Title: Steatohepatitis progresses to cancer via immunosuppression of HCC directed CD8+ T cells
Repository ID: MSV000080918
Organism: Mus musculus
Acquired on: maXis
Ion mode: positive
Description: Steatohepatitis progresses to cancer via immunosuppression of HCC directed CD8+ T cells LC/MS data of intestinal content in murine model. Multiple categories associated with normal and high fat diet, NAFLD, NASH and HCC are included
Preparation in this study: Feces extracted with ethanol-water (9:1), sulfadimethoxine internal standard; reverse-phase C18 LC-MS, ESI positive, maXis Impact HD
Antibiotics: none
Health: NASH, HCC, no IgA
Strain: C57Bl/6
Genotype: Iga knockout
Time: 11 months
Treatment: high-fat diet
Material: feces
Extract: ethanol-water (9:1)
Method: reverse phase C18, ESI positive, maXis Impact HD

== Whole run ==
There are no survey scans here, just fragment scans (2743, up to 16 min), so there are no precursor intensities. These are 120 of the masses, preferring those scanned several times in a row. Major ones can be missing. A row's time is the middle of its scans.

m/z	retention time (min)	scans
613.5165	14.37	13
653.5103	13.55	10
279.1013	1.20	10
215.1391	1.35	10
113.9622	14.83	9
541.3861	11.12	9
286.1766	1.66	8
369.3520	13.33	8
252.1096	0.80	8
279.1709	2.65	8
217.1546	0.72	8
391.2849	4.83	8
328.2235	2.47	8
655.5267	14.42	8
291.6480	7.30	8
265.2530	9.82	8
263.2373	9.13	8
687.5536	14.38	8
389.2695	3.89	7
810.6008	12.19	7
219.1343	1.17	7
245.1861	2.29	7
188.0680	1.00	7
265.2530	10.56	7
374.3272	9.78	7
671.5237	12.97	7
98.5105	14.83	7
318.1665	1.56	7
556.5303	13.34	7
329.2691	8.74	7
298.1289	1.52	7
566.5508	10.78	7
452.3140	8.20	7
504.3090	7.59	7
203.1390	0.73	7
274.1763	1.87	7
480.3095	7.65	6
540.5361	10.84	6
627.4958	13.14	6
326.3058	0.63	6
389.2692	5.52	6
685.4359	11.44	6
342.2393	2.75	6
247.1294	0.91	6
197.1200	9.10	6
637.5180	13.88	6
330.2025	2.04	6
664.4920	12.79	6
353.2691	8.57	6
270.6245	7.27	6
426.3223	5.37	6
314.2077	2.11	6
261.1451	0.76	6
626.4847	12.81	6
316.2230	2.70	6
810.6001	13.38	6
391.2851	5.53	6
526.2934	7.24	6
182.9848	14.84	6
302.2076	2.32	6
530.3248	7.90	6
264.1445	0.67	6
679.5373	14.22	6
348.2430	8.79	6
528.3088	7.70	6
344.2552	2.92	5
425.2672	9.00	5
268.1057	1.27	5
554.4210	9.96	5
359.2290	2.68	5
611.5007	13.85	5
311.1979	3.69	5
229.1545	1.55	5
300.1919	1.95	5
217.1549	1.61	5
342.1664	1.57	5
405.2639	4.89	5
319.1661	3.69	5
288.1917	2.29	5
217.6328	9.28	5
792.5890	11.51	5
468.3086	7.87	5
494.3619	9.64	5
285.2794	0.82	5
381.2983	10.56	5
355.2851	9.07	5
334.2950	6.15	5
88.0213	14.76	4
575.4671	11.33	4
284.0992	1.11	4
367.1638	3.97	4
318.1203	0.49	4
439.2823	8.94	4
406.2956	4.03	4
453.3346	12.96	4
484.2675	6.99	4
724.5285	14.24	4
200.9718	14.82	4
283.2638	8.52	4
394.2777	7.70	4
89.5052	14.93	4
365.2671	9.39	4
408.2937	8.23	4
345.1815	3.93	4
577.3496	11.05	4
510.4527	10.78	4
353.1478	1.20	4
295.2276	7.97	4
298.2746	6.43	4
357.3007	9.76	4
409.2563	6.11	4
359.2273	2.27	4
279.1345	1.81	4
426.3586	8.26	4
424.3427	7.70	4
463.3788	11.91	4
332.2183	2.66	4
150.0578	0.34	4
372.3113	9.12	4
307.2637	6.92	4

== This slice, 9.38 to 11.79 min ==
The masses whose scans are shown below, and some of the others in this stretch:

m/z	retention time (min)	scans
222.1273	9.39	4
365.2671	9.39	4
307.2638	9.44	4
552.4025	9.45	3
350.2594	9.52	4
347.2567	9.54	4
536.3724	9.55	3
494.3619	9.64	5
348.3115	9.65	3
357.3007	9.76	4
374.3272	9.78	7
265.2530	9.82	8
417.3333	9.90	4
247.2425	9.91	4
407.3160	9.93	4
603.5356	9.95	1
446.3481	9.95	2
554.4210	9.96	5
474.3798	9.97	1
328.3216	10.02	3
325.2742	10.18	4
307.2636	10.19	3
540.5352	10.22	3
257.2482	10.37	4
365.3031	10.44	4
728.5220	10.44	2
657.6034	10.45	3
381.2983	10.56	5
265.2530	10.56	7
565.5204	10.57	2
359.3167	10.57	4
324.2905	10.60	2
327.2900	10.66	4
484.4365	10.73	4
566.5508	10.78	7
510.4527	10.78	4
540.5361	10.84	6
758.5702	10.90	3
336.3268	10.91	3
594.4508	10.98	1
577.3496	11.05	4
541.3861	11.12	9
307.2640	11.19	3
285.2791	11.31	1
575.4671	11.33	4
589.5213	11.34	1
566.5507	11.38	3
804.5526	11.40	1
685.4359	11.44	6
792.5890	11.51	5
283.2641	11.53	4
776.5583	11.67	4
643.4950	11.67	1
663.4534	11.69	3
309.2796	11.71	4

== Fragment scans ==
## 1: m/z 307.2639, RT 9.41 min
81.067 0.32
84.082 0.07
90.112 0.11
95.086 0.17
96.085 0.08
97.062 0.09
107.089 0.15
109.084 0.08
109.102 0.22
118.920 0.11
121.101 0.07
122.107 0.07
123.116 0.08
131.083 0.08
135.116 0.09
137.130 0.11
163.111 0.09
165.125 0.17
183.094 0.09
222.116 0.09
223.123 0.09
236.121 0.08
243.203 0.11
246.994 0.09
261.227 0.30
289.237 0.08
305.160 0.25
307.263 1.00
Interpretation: Low-mass fragments fit 163.111 C11H15O+, 135.116 C10H15+, 123.116 C9H15+, 121.101 C9H13+, 95.086 C7H11+.

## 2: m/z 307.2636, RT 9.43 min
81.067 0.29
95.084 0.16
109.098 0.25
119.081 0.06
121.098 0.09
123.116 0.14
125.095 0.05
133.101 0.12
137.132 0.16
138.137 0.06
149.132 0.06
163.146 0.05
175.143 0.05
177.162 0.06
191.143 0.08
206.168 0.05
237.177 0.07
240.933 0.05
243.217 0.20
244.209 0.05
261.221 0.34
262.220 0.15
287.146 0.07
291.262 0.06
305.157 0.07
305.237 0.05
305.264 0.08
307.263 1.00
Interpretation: Mass differences fit C2H6O to 261.221. Low-mass fragments fit 149.132 C11H17+, 137.132 C10H17+, 133.101 C10H13+, 123.116 C9H15+.

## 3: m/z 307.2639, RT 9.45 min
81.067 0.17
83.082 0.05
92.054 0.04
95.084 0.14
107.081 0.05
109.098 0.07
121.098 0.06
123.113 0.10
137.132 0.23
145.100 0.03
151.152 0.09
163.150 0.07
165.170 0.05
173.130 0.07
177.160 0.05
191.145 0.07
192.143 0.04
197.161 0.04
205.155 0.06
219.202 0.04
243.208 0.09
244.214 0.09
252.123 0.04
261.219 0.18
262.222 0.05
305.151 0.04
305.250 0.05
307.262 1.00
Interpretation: Ion formula C20H35O2+; adduct and structure open. This scan alone may not settle the call.

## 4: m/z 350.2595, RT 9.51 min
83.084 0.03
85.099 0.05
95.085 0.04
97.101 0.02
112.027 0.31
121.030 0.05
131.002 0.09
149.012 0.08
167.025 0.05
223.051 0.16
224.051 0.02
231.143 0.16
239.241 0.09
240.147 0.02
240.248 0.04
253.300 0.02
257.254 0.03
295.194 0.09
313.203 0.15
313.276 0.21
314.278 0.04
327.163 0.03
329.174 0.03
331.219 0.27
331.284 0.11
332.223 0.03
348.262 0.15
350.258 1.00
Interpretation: Low-mass fragments fit 97.101 C7H13+, 95.085 C7H11+.

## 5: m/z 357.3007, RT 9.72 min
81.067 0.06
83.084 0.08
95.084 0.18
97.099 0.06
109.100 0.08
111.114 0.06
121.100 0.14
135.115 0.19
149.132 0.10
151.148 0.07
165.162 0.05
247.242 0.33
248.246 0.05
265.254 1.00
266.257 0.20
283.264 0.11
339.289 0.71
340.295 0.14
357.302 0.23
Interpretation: MG 18:1, C21H40O4, [M+H]+ (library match). The chain is known only by its carbons and double bonds. Belongs to monoacylglycerol.
Fragment ions: 109.100 = C8H13+; 149.132 = C11H17+; 151.148 = C11H19+; 165.162 = C12H21+; 247.242 = C18H31+; 339.289 = C21H39O3+; 357.302 = precursor

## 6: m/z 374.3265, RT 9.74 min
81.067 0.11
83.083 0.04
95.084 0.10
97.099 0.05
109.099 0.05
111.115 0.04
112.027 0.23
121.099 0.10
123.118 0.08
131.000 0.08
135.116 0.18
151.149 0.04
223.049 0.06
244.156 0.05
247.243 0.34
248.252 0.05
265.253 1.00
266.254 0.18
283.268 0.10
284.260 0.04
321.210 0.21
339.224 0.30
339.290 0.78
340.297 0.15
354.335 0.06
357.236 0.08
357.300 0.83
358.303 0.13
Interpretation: Comes out with scan 5, and the two masses fit one molecule, C21H40O4, as [M+H]+ there and [M+NH4]+ here. So this ion is probably C21H44NO4+.

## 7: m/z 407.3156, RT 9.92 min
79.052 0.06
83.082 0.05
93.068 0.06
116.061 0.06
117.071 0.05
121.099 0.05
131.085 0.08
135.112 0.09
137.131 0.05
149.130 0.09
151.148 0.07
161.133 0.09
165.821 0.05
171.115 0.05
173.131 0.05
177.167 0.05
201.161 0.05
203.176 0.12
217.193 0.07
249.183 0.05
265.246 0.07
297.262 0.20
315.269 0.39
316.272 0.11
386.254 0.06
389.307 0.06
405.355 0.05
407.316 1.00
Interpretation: Ion formula probably C25H43O4+.

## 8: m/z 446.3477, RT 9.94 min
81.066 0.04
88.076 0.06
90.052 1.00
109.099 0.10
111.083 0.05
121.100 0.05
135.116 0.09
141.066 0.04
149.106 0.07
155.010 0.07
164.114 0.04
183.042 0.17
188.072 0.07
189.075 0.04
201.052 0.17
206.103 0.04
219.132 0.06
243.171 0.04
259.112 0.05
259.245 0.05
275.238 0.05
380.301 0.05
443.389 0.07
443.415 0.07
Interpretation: Ion formula probably C24H48NO6+.

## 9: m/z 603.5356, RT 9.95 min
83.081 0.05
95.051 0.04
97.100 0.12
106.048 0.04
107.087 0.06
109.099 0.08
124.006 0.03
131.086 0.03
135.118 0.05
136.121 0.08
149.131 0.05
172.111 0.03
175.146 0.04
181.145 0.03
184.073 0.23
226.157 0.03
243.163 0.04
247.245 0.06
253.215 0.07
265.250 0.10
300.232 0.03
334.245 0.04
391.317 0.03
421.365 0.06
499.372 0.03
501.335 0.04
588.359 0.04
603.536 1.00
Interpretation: Low-mass fragments fit 172.111 C12H14N+.

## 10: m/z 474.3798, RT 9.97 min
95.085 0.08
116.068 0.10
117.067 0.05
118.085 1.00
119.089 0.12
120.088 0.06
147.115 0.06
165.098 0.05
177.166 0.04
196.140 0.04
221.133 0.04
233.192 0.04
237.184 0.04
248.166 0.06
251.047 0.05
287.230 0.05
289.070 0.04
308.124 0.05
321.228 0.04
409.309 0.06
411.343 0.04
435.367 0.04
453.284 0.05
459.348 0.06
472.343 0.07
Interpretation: Ion formula probably C26H52NO6+.

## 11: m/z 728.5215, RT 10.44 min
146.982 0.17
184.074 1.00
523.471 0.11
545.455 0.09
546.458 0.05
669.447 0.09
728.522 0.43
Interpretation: Ion formula probably C38H76NNaO8P+. (p = 0.87). Likely class: Glycerophospholipids.
Fragment ions: 146.982 = C2H5NaO4P+; 523.471 = C33H63O4+; 669.447 = C35H67NaO8P+; 728.522 = precursor

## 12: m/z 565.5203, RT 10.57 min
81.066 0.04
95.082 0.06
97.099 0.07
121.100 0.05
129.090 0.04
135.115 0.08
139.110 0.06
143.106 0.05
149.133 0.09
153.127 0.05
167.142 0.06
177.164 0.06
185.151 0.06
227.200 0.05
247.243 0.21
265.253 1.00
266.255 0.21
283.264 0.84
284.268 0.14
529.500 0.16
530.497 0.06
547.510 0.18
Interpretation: Ion formula C36H69O4+; adduct and structure open. This scan alone may not settle the call.

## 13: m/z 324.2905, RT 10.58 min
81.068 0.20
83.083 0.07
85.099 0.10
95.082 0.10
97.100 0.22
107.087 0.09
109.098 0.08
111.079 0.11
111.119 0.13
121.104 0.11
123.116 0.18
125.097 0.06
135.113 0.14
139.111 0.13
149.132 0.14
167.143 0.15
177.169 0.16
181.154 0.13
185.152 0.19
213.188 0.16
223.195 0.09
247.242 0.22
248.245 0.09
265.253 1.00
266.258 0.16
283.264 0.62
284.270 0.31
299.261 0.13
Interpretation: Ion formula C20H38NO2+; adduct and structure open. This scan alone may not settle the call. (p = 0.94).
Fragment ions: 123.116 = C9H15+; 125.097 = C8H13O+; 139.111 = C9H15O+; 149.132 = C11H17+; 167.143 = C11H19O+; 185.152 = C11H21O2+; 247.242 = C18H31+; 265.253 = C18H33O+; 283.264 = C18H35O2+

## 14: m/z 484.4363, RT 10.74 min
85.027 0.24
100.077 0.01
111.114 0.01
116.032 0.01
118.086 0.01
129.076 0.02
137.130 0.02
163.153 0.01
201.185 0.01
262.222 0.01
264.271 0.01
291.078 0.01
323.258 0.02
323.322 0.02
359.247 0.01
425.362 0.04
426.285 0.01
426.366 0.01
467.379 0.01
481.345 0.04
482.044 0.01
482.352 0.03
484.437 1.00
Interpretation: Ion formula probably C29H58NO4+.

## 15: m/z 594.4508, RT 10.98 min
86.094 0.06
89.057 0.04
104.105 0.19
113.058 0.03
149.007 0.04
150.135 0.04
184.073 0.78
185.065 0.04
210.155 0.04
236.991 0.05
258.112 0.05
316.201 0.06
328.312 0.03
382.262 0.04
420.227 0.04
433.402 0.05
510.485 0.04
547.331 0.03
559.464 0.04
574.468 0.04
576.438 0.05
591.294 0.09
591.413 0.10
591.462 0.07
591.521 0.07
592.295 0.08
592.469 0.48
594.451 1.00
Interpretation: Ion C31H65NO7P+, likely [M+H]+ of C31H64NO7P; structure open.

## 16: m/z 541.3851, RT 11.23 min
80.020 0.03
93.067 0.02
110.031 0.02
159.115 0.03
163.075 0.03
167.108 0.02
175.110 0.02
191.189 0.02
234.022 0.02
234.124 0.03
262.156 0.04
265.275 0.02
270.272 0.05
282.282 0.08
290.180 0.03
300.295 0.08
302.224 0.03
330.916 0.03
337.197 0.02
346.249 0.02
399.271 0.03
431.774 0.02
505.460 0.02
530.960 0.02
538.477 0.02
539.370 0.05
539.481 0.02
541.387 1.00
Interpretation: Ion formula probably C32H54NaO5+. This ion alone may not settle the call.

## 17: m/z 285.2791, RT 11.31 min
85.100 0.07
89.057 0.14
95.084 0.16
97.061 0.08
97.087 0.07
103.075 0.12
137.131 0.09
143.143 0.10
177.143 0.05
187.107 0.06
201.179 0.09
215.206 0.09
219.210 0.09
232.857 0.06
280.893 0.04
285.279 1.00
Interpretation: Ion formula C18H37O2+; adduct and structure open.

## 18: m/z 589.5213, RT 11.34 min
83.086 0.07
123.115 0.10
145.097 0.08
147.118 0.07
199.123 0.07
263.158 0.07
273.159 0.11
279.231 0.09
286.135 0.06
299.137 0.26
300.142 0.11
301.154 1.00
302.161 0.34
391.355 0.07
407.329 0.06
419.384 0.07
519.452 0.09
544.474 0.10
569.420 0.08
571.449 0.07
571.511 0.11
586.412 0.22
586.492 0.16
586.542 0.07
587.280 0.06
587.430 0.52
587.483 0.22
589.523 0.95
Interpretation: Low-mass fragments fit 145.097 C6H13N2O2+, 83.086 C6H11+.

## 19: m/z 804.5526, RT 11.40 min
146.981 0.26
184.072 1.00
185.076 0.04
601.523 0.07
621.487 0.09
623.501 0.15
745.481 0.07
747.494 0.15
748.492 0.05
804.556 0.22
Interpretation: Probably PC 38:7, C46H78NO8P, as [M+H]+. This scan alone may not settle the call. (p = 0.86).
Fragment ions: 184.072 = C5H15NO4P+; 621.487 = C41H65O4+; 745.481 = C43H70O8P+; 747.494 = C43H72O8P+; 748.492 = C42H71NO8P+; 804.556 = precursor

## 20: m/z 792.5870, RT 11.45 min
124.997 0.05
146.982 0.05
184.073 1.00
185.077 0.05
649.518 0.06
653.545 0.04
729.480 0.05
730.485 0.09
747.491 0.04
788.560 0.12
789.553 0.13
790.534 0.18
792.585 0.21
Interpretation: Probably PC O-38:6, C46H82NO7P, as [M+H]+. (p = 0.82).
Fragment ions: 184.073 = C5H15NO4P+; 792.585 = precursor

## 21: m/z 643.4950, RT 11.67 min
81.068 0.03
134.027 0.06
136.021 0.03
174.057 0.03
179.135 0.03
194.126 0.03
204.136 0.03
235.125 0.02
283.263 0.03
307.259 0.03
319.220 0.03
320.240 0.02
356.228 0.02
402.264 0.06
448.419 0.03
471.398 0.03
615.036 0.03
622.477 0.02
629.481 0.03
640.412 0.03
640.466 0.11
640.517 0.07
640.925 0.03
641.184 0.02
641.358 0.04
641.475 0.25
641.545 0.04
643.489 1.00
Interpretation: Ion formula probably C38H68NaO6+. This scan alone may not settle the call.

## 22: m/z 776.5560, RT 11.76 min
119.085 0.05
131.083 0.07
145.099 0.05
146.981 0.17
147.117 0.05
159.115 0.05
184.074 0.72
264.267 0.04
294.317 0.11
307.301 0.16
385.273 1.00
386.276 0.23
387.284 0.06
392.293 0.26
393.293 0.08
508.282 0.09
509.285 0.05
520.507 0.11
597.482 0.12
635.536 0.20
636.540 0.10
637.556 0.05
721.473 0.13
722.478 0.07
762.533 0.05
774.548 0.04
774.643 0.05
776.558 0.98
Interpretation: Ion formula probably C45H79NO7P+. This scan alone may not settle the call.

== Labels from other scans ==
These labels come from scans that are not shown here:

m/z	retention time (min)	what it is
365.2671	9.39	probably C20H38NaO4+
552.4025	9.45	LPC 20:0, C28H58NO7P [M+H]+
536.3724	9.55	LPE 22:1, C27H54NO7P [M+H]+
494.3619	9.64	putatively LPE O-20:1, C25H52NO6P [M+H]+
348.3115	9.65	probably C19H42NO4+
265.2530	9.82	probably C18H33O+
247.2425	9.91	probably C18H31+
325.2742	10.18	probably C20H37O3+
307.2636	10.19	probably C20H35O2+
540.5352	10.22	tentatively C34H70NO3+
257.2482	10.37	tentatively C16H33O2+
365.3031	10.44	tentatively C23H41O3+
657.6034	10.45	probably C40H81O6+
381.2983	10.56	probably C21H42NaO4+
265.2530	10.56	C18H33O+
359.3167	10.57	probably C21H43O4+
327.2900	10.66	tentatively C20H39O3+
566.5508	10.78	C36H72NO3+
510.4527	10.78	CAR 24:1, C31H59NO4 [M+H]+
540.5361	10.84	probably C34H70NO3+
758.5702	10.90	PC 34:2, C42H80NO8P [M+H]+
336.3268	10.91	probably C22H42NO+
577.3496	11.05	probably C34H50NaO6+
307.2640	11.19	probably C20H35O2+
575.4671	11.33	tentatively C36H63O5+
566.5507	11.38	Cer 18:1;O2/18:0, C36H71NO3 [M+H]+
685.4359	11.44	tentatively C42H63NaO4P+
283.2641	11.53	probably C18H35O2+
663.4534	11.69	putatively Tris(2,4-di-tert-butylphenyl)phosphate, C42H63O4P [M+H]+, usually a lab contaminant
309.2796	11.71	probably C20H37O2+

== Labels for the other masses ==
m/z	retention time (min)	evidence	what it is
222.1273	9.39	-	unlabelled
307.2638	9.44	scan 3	probably C20H35O2+
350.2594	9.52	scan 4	unlabelled
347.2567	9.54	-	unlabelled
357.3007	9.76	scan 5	putatively MG 18:1, C21H40O4 [M+H]+
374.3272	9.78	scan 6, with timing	probably [M+NH4]+ of the molecule that gives 357.3007 (putatively MG 18:1)
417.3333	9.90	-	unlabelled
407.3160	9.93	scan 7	tentatively C25H43O4+
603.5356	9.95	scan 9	unlabelled
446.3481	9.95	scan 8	tentatively C24H48NO6+
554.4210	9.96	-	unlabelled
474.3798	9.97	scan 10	tentatively C26H52NO6+
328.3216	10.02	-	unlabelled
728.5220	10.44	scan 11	tentatively C38H76NNaO8P+
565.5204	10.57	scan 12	probably C36H69O4+
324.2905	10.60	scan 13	probably C20H38NO2+
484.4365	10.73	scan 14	tentatively C29H58NO4+
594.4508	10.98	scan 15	probably C31H64NO7P [M+H]+
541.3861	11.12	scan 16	tentatively C32H54NaO5+
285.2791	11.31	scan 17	probably C18H37O2+
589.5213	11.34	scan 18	unlabelled
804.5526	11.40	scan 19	likely PC 38:7, C46H78NO8P [M+H]+
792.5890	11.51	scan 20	likely PC O-38:6, C46H82NO7P [M+H]+
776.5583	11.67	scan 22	tentatively C45H79NO7P+
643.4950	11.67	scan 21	tentatively C38H68NaO6+

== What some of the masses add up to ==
- At 9.76 min, 2 masses probably come from one molecule, putatively MG 18:1 (C21H40O4): 357.3007 [M+H]+ and 374.3272 [M+NH4]+.